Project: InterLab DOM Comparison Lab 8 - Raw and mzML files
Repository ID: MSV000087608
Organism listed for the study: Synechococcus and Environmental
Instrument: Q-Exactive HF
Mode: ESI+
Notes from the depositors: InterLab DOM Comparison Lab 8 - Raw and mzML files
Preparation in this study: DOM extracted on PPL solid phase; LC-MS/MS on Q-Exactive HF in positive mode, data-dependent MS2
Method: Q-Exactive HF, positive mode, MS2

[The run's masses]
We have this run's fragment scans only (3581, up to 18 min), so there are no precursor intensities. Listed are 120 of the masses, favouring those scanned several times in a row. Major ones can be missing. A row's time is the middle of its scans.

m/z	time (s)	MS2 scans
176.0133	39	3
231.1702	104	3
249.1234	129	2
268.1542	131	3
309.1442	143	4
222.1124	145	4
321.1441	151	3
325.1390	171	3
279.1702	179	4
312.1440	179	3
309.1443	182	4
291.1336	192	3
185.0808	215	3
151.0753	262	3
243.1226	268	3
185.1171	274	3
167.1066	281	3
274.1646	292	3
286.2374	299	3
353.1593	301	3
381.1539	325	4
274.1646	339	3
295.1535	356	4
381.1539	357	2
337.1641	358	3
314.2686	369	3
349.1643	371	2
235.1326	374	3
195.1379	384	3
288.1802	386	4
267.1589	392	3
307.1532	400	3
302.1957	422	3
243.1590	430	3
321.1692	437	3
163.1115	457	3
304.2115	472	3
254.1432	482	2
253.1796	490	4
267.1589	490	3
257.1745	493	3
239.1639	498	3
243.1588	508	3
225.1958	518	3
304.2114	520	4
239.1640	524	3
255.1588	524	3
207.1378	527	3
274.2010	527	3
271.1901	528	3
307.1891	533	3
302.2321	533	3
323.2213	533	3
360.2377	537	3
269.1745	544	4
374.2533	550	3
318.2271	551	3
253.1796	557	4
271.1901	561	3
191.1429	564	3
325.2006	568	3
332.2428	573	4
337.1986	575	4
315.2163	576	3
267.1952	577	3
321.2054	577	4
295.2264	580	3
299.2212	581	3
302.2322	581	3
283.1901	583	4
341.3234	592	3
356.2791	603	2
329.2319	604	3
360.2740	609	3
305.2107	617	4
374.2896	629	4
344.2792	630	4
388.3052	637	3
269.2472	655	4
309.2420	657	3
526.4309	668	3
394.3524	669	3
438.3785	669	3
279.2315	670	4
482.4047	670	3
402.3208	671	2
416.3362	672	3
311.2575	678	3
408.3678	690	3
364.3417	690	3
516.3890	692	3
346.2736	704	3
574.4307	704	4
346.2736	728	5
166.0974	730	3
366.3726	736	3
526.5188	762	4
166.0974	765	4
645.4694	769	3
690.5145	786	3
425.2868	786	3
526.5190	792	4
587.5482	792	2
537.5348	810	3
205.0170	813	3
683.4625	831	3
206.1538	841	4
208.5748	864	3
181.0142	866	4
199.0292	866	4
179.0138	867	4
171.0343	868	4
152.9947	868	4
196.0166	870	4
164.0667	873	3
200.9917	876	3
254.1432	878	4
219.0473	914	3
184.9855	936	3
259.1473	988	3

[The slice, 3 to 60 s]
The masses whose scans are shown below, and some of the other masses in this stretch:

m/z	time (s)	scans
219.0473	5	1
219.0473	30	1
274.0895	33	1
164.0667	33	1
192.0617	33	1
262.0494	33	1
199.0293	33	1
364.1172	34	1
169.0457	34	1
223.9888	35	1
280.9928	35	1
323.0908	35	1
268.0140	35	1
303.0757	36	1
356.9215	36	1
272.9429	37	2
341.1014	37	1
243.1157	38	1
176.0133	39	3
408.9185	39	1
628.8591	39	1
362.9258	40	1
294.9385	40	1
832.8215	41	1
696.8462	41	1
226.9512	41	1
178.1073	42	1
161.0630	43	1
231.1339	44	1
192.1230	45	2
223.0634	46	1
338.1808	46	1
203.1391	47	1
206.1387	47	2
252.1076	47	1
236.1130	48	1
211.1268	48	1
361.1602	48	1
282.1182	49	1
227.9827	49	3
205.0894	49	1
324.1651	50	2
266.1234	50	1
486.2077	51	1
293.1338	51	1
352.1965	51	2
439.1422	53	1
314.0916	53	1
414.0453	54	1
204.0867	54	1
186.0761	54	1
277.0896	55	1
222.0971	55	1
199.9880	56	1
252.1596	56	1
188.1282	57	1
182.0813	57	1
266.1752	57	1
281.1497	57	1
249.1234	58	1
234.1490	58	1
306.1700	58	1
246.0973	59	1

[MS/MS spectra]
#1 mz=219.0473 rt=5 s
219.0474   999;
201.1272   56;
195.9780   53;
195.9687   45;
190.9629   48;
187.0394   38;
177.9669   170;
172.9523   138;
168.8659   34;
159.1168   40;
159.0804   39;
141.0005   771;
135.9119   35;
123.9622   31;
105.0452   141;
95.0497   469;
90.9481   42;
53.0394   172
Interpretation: [M+H]+ of C12H10O2S: Diphenylsulfone, O=S(=O)(c1ccccc1)c1ccccc1, or an isomer much like it. (p = 0.96). Class: Benzene and substituted derivatives.
Chance of each structure for C12H10O2S [M+H]+:
  Diphenylsulfone, O=S(=O)(c1ccccc1)c1ccccc1, p=46%
  none of these, p=54%
Peak assignments:
  m/z 219.0474 C12H11O2S+ precursor
  m/z 159.0804 C11H11O+
  m/z 141.0005 C6H5O2S+
  m/z 95.0497 C6H7O+
  m/z 53.0394 C4H5+

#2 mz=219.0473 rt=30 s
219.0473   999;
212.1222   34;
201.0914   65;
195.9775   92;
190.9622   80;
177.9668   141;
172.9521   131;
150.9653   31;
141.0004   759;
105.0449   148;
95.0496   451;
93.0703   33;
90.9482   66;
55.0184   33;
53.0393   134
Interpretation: [M+H]+ of C12H10O2S: Diphenylsulfone, O=S(=O)(c1ccccc1)c1ccccc1, or an isomer much like it. (p = 0.96). Class: Benzene and substituted derivatives.
Chance of each structure for C12H10O2S [M+H]+:
  Diphenylsulfone, O=S(=O)(c1ccccc1)c1ccccc1, p=46%
  none of these, p=54%
Peak assignments:
  m/z 219.0473 C12H11O2S+ precursor
  m/z 141.0004 C6H5O2S+
  m/z 95.0496 C6H7O+
  m/z 55.0184 C3H3O+
  m/z 53.0393 C4H5+

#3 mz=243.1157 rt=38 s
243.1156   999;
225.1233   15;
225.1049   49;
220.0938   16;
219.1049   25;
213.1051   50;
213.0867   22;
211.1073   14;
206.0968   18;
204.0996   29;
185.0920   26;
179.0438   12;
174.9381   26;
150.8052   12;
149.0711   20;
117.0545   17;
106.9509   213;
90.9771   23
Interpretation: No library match. No confident formula. Precursor loses H2O to 225.1049, CH2O to 213.1051.

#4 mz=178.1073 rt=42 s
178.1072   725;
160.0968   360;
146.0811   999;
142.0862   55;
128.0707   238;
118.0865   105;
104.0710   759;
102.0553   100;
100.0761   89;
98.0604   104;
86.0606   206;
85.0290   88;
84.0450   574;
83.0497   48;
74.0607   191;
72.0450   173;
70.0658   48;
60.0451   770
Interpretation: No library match. No confident formula. Precursor loses H2O to 160.0968, CH4O to 146.0811, C2H4O2 to 118.0865. By mass alone: 160.0968 C7H14NO3+, 146.0811 C6H12NO3+, 118.0865 C5H12NO2+, 104.0710 C4H10NO2+, 102.0553 C4H8NO2+, 100.0761 C5H10NO+, 86.0606 C4H8NO+, 74.0607 C3H8NO+, 72.0450 C3H6NO+.

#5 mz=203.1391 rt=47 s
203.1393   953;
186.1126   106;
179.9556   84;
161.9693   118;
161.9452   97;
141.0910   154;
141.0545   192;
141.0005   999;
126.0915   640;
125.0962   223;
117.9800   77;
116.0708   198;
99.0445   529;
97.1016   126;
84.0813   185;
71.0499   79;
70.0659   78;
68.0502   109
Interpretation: Ion formula C9H19N2O3+; adduct and structure open. (p = 0.98).
Peak assignments:
  m/z 203.1393 C9H19N2O3+ precursor
  m/z 186.1126 C9H16NO3+
  m/z 141.0910 C8H13O2+
  m/z 126.0915 C7H12NO+
  m/z 125.0962 C8H13O+
  m/z 116.0708 C5H10NO2+
  m/z 99.0445 C5H7O2+
  m/z 97.1016 C7H13+
  m/z 84.0813 C5H10N+
  m/z 71.0499 C4H7O+
  m/z 70.0659 C4H8N+
  m/z 68.0502 C4H6N+

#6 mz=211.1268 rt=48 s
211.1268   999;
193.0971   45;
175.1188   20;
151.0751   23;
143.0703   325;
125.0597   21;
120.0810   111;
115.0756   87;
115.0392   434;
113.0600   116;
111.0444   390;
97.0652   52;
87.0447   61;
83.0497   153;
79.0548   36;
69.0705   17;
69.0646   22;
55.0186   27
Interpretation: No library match. No confident formula. By mass alone: 120.0810 C8H10N+, 79.0548 C6H7+. Often a marker: 120.0810 (phenylalanine immonium); isomers are possible.

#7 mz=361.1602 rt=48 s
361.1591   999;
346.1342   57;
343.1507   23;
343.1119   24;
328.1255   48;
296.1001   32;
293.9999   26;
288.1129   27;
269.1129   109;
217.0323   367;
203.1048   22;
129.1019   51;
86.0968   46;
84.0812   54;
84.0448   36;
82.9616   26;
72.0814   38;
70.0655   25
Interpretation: Ion formula C15H25N2O8+; adduct and structure open. This scan alone may not settle the call.

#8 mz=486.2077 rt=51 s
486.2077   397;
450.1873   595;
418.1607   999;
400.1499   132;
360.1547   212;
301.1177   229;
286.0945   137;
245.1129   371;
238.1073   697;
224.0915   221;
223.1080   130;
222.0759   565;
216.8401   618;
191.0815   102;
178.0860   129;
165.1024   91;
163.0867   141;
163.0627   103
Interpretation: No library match. No confident formula. Precursor loses 2 H2O to 450.1873. By mass alone: 165.1024 C9H13N2O+.

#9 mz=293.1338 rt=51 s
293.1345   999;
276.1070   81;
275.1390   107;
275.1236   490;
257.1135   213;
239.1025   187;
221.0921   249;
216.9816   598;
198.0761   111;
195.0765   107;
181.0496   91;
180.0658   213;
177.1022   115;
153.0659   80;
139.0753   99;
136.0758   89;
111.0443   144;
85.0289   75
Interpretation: Best ion formula, uncertain: C11H21N2O7+. (p = 0.83).
Chance of each structure for C11H20N2O7 [M+H]+:
  agropine, NC(=O)CCC1NCC(C(O)C(O)C(O)CO)OC1=O, p=19%
  none of these, p=81%
Peak assignments:
  m/z 293.1345 C11H21N2O7+ precursor
  m/z 275.1236 C11H19N2O6+
  m/z 257.1135 C11H17N2O5+
  m/z 239.1025 C11H15N2O4+
  m/z 221.0921 C11H13N2O3+
  m/z 198.0761 C9H12NO4+
  m/z 195.0765 C9H11N2O3+
  m/z 181.0496 C9H9O4+
  m/z 180.0658 C9H10NO3+
  m/z 177.1022 C10H13N2O+
  m/z 153.0659 C7H9N2O2+
  m/z 139.0753 C8H11O2+
  m/z 136.0758 C8H10NO+
  m/z 111.0443 C6H7O2+
  m/z 85.0289 C4H5O2+

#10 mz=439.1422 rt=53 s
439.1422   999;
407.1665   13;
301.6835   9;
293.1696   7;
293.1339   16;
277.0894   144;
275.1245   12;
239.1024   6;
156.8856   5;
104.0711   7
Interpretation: Best ion formula, uncertain: C15H28NaO13+. (p = 0.52).
Chance of each structure for C15H28O13 [M+Na]+:
  OCC(O)COC1OC(CO)C(OC2OC(CO)C(O)C(O)C2O)C(O)C1O, p=18%
  2-(D-glucopyranosyloxy)-3-hydroxypropyl D-galactopyranoside, OCC(COC1OC(CO)C(O)C(O)C1O)OC1OC(CO)C(O)C(O)C1O, p=4%
  OCC(O)COC1OC(C(O)CO)C(O)C1OC1OC(CO)C(O)C(O)C1O, p=4%
  none of these, p=74%
Peak assignments:
  m/z 439.1422 C15H28NaO13+ precursor
  m/z 277.0894 C9H18NaO8+

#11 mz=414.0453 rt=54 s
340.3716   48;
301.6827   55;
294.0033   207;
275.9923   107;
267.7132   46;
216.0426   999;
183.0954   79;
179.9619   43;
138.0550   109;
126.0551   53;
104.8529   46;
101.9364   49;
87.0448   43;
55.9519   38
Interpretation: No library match. No confident formula. By mass alone: 138.0550 C7H8NO2+, 126.0551 C6H8NO2+.

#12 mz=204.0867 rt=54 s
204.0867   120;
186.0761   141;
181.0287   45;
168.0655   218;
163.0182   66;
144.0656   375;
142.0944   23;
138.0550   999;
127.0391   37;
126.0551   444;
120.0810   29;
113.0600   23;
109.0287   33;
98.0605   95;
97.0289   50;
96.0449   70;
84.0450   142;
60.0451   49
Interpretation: Ion formula C8H14NO5+; adduct and structure open. (p = 1.00). Class: Organooxygen compounds.
Peak assignments:
  m/z 204.0867 C8H14NO5+ precursor
  m/z 186.0761 C8H12NO4+
  m/z 168.0655 C8H10NO3+
  m/z 144.0656 C6H10NO3+
  m/z 138.0550 C7H8NO2+
  m/z 126.0551 C6H8NO2+
  m/z 98.0605 C5H8NO+
  m/z 97.0289 C5H5O2+
  m/z 96.0449 C5H6NO+
  m/z 84.0450 C4H6NO+
  m/z 60.0451 C2H6NO+

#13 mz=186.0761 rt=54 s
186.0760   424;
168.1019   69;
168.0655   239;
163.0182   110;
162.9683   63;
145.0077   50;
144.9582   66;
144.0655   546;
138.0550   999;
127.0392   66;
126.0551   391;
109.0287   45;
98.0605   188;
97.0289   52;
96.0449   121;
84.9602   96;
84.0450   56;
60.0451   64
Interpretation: Ion formula C8H12NO4+; adduct and structure open. (p = 1.00). Class: Organooxygen compounds.
Peak assignments:
  m/z 186.0760 C8H12NO4+ precursor
  m/z 168.0655 C8H10NO3+
  m/z 144.0655 C6H10NO3+
  m/z 138.0550 C7H8NO2+
  m/z 127.0392 C6H7O3+
  m/z 126.0551 C6H8NO2+
  m/z 109.0287 C6H5O2+
  m/z 98.0605 C5H8NO+
  m/z 97.0289 C5H5O2+
  m/z 96.0449 C5H6NO+
  m/z 84.0450 C4H6NO+
  m/z 60.0451 C2H6NO+

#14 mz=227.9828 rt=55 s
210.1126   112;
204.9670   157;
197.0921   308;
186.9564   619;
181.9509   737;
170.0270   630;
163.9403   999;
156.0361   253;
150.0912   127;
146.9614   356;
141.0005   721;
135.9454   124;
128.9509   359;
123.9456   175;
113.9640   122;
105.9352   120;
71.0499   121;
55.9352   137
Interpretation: Likely inorganic or metal-containing ion. (p = 0.80)

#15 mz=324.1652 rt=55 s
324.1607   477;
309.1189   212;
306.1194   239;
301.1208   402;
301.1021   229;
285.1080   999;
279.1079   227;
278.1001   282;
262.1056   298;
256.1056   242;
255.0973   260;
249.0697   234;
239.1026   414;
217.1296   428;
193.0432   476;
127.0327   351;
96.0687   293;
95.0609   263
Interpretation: Best ion formula, uncertain: C13H26NO8+. This scan alone may not settle the call.

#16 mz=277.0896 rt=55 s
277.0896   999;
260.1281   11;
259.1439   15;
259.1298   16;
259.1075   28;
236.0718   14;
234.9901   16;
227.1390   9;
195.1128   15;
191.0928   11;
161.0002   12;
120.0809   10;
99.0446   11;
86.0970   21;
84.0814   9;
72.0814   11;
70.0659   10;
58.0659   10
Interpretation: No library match. No confident formula. By mass alone: 99.0446 C5H7O2+, 86.0970 C5H12N+, 84.0814 C5H10N+, 72.0814 C4H10N+. Often a marker: 86.0970 (leucine or isoleucine immonium), 84.0814 (lysine or pipecolate immonium); isomers are possible.

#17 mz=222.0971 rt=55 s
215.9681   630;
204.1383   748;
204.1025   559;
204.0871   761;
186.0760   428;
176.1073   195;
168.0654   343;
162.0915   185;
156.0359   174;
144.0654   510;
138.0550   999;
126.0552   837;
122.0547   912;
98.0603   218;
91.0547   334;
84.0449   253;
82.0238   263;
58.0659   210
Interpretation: [M+H]+ of C8H15NO6; a weak lead is N-acetylglucosamine, CC(=O)NC1C(O)OC(CO)C(O)C1O or something close to it. (p = 0.55).
Chance of each structure for C8H15NO6 [M+H]+:
  N-acetylglucosamine, CC(=O)NC1C(O)OC(CO)C(O)C1O, p=21%
  N-Acetyl-D-Mannosamine, CC(=O)NC(C=O)C(O)C(O)C(O)CO, p=14%
  C=C(O)NC1C(O)OC(CO)C(O)C1O, p=8%
  none of these, p=57%
Peak assignments:
  m/z 204.0871 C8H14NO5+
  m/z 186.0760 C8H12NO4+
  m/z 168.0654 C8H10NO3+
  m/z 144.0654 C6H10NO3+
  m/z 138.0550 C7H8NO2+
  m/z 126.0552 C6H8NO2+
  m/z 98.0603 C5H8NO+
  m/z 91.0547 C7H7+
  m/z 84.0449 C4H6NO+
  m/z 58.0659 C3H8N+

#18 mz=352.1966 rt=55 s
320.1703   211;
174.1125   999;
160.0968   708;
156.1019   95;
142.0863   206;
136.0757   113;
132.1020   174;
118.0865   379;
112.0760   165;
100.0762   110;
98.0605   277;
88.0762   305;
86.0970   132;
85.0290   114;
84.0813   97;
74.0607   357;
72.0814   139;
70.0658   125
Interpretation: Ion C15H30NO8+, likely [M+H]+ of C15H29NO8; structure open. (p = 0.97).
Peak assignments:
  m/z 320.1703 C14H26NO7+
  m/z 174.1125 C8H16NO3+
  m/z 160.0968 C7H14NO3+
  m/z 156.1019 C8H14NO2+
  m/z 142.0863 C7H12NO2+
  m/z 136.0757 C8H10NO+
  m/z 132.1020 C6H14NO2+
  m/z 118.0865 C5H12NO2+
  m/z 112.0760 C6H10NO+
  m/z 100.0762 C5H10NO+
  m/z 98.0605 C5H8NO+
  m/z 88.0762 C4H10NO+
  m/z 86.0970 C5H12N+
  m/z 85.0290 C4H5O2+
  m/z 84.0813 C5H10N+
  m/z 74.0607 C3H8NO+
  m/z 72.0814 C4H10N+
  m/z 70.0658 C4H8N+

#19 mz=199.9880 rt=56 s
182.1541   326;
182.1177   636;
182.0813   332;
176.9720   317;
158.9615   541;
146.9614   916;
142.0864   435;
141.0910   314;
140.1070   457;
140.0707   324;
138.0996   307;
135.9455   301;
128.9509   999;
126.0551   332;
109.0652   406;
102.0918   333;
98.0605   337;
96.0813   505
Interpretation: Likely inorganic or metal-containing ion. This scan alone may not settle the call. (p = 0.78)

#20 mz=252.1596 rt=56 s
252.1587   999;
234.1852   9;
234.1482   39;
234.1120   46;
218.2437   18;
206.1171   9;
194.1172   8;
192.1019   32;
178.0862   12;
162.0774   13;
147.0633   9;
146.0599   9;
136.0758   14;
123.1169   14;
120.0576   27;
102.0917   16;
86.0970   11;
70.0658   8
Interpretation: Best ion formula, uncertain: C14H22NO3+. (p = 0.84).
Peak assignments:
  m/z 252.1587 C14H22NO3+ precursor
  m/z 206.1171 C12H16NO2+
  m/z 194.1172 C11H16NO2+
  m/z 192.1019 C11H14NO2+
  m/z 178.0862 C10H12NO2+
  m/z 136.0758 C8H10NO+
  m/z 123.1169 C9H15+
  m/z 120.0576 C8H8O+•
  m/z 102.0917 C5H12NO+
  m/z 86.0970 C5H12N+
  m/z 70.0658 C4H8N+

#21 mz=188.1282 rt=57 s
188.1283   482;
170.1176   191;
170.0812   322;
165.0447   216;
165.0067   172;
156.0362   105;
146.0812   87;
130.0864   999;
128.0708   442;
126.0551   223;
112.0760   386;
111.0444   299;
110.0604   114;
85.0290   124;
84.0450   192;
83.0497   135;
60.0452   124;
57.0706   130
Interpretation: Ion C9H18NO3+, likely [M+H]+ of C9H17NO3; structure open. (p = 0.79).
Chance of each structure for C9H17NO3 [M+H]+:
  CC(=O)CC(C)NCCCC(=O)O, p=35%
  CC(=O)CC(C)NC(C)(C)C(=O)O, p=11%
  none of these, p=54%
Peak assignments:
  m/z 188.1283 C9H18NO3+ precursor
  m/z 170.1176 C9H16NO2+
  m/z 146.0812 C6H12NO3+
  m/z 130.0864 C6H12NO2+
  m/z 128.0708 C6H10NO2+
  m/z 126.0551 C6H8NO2+
  m/z 112.0760 C6H10NO+
  m/z 111.0444 C6H7O2+
  m/z 110.0604 C6H8NO+
  m/z 85.0290 C4H5O2+
  m/z 84.0450 C4H6NO+
  m/z 83.0497 C5H7O+
  m/z 60.0452 C2H6NO+
  m/z 57.0706 C4H9+

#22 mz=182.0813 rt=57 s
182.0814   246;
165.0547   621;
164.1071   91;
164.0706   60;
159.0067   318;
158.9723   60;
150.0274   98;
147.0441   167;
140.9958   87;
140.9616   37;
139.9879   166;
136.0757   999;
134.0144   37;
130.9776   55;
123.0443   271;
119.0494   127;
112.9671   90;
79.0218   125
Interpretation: Ion C9H12NO3+, likely [M+H]+ of C9H11NO3; structure open. (p = 0.98).
Chance of each structure for C9H11NO3 [M+H]+:
  Tyrosine, NC(Cc1ccc(O)cc1)C(=O)O, p=34%
  o-Tyrosine, NC(Cc1ccccc1O)C(=O)O, p=5%
  3-Hydroxyphenylalanine, NC(Cc1cccc(O)c1)C(=O)O, p=4%
  none of these, p=57%
Peak assignments:
  m/z 182.0814 C9H12NO3+ precursor
  m/z 165.0547 C9H9O3+
  m/z 164.0706 C9H10NO2+
  m/z 147.0441 C9H7O2+
  m/z 136.0757 C8H10NO+
  m/z 123.0443 C7H7O2+
  m/z 119.0494 C8H7O+

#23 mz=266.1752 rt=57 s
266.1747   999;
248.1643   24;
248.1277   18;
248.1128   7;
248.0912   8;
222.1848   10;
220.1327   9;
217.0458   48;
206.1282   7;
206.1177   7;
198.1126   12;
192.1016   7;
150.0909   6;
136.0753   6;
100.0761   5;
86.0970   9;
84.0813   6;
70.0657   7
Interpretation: Ion C15H24NO3+, likely [M+H]+ of C15H23NO3; structure open. (p = 0.71).
Peak assignments:
  m/z 266.1747 C15H24NO3+ precursor
  m/z 248.1643 C15H22NO2+
  m/z 222.1848 C14H24NO+
  m/z 220.1327 C13H18NO2+
  m/z 206.1177 C12H16NO2+
  m/z 198.1126 C10H16NO3+
  m/z 192.1016 C11H14NO2+
  m/z 150.0909 C9H12NO+
  m/z 136.0753 C8H10NO+
  m/z 100.0761 C5H10NO+
  m/z 86.0970 C5H12N+
  m/z 84.0813 C5H10N+
  m/z 70.0657 C4H8N+

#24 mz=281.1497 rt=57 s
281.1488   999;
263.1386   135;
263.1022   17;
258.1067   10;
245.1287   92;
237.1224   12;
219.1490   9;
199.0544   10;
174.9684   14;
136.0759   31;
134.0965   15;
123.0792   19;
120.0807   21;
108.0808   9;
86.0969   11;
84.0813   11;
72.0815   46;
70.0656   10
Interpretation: Best ion formula, uncertain: C14H21N2O4+. (p = 0.52).
Peak assignments:
  m/z 281.1488 C14H21N2O4+ precursor
  m/z 263.1386 C14H19N2O3+
  m/z 245.1287 C14H17N2O2+
  m/z 219.1490 C13H19N2O+
  m/z 136.0759 C8H10NO+
  m/z 134.0965 C9H12N+
  m/z 120.0807 C8H10N+
  m/z 108.0808 C7H10N+
  m/z 86.0969 C5H12N+
  m/z 84.0813 C5H10N+
  m/z 72.0815 C4H10N+
  m/z 70.0656 C4H8N+

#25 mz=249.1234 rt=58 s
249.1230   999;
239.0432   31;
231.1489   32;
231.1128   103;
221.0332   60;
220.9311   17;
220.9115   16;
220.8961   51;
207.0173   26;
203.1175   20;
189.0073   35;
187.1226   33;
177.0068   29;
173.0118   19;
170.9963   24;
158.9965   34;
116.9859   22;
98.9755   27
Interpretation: Best ion formula, uncertain: C13H17N2O3+.

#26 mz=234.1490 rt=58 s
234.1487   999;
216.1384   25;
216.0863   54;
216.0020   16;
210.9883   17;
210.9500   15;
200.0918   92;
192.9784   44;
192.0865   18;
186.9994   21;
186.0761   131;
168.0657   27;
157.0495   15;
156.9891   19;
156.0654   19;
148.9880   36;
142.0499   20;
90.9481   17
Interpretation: Best ion formula, uncertain: C14H20NO2+. This scan alone may not settle the call.

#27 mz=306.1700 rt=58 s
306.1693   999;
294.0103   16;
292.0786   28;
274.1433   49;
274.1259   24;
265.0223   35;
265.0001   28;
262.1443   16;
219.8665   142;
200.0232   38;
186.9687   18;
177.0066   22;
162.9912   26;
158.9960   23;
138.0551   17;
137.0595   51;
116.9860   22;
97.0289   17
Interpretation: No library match. No confident formula. Precursor loses CH4O to 274.1433. By mass alone: 138.0551 C7H8NO2+, 97.0289 C5H5O2+.

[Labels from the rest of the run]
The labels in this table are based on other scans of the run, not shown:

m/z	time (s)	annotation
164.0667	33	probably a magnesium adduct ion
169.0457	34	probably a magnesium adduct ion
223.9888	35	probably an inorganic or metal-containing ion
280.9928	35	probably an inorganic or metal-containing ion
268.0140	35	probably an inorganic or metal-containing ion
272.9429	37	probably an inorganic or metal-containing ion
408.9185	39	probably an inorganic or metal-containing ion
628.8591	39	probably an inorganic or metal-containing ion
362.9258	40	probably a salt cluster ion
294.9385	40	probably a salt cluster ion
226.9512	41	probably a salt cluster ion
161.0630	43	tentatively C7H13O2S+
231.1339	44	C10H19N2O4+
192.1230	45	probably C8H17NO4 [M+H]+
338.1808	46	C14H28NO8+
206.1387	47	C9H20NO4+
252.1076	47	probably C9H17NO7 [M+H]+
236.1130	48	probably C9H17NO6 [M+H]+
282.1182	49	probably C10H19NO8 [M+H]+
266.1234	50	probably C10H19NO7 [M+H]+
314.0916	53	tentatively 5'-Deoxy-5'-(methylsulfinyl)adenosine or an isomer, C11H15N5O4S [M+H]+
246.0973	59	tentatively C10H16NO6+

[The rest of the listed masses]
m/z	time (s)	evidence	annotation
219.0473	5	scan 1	Diphenylsulfone or an isomer, C12H10O2S [M+H]+, usually a lab contaminant
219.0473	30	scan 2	Diphenylsulfone or an isomer, C12H10O2S [M+H]+, usually a lab contaminant
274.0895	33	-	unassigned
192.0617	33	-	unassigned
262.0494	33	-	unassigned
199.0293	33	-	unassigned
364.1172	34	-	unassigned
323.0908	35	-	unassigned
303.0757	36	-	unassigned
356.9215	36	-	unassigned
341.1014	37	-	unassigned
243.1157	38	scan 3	unassigned
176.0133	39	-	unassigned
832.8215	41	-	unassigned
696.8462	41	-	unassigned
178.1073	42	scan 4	unassigned
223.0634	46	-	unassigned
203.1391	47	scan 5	C9H19N2O3+
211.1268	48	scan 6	unassigned
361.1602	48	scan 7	probably C15H25N2O8+
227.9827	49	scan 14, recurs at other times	probably an inorganic or metal-containing ion (perhaps background, or a peak's tail)
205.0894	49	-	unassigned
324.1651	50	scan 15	tentatively C13H26NO8+
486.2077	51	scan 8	unassigned
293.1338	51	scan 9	tentatively C11H21N2O7+
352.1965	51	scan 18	probably C15H29NO8 [M+H]+
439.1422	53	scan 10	tentatively C15H28NaO13+
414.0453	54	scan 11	unassigned
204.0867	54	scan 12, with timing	probably [M+H-H2O]+ of the molecule that gives 222.0971 (tentatively N-acetylglucosamine or an isomer)
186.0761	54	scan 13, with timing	probably [M+H-2H2O]+ of the molecule that gives 222.0971 (tentatively N-acetylglucosamine or an isomer)
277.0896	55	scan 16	unassigned
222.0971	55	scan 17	tentatively N-acetylglucosamine or an isomer, C8H15NO6 [M+H]+
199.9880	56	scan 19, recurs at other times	probably an inorganic or metal-containing ion (perhaps background, or a peak's tail)
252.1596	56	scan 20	tentatively C14H22NO3+
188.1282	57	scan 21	probably C9H17NO3 [M+H]+
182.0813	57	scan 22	probably C9H11NO3 [M+H]+
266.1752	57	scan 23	probably C15H23NO3 [M+H]+
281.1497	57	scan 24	tentatively C14H21N2O4+
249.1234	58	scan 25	tentatively C13H17N2O3+
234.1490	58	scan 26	tentatively C14H20NO2+
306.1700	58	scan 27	unassigned

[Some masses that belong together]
- At 55 s, 3 masses probably come from one molecule, tentatively N-acetylglucosamine or an isomer (C8H15NO6): 222.0971 [M+H]+, 204.0867 [M+H-H2O]+ and 186.0761 [M+H-2H2O]+.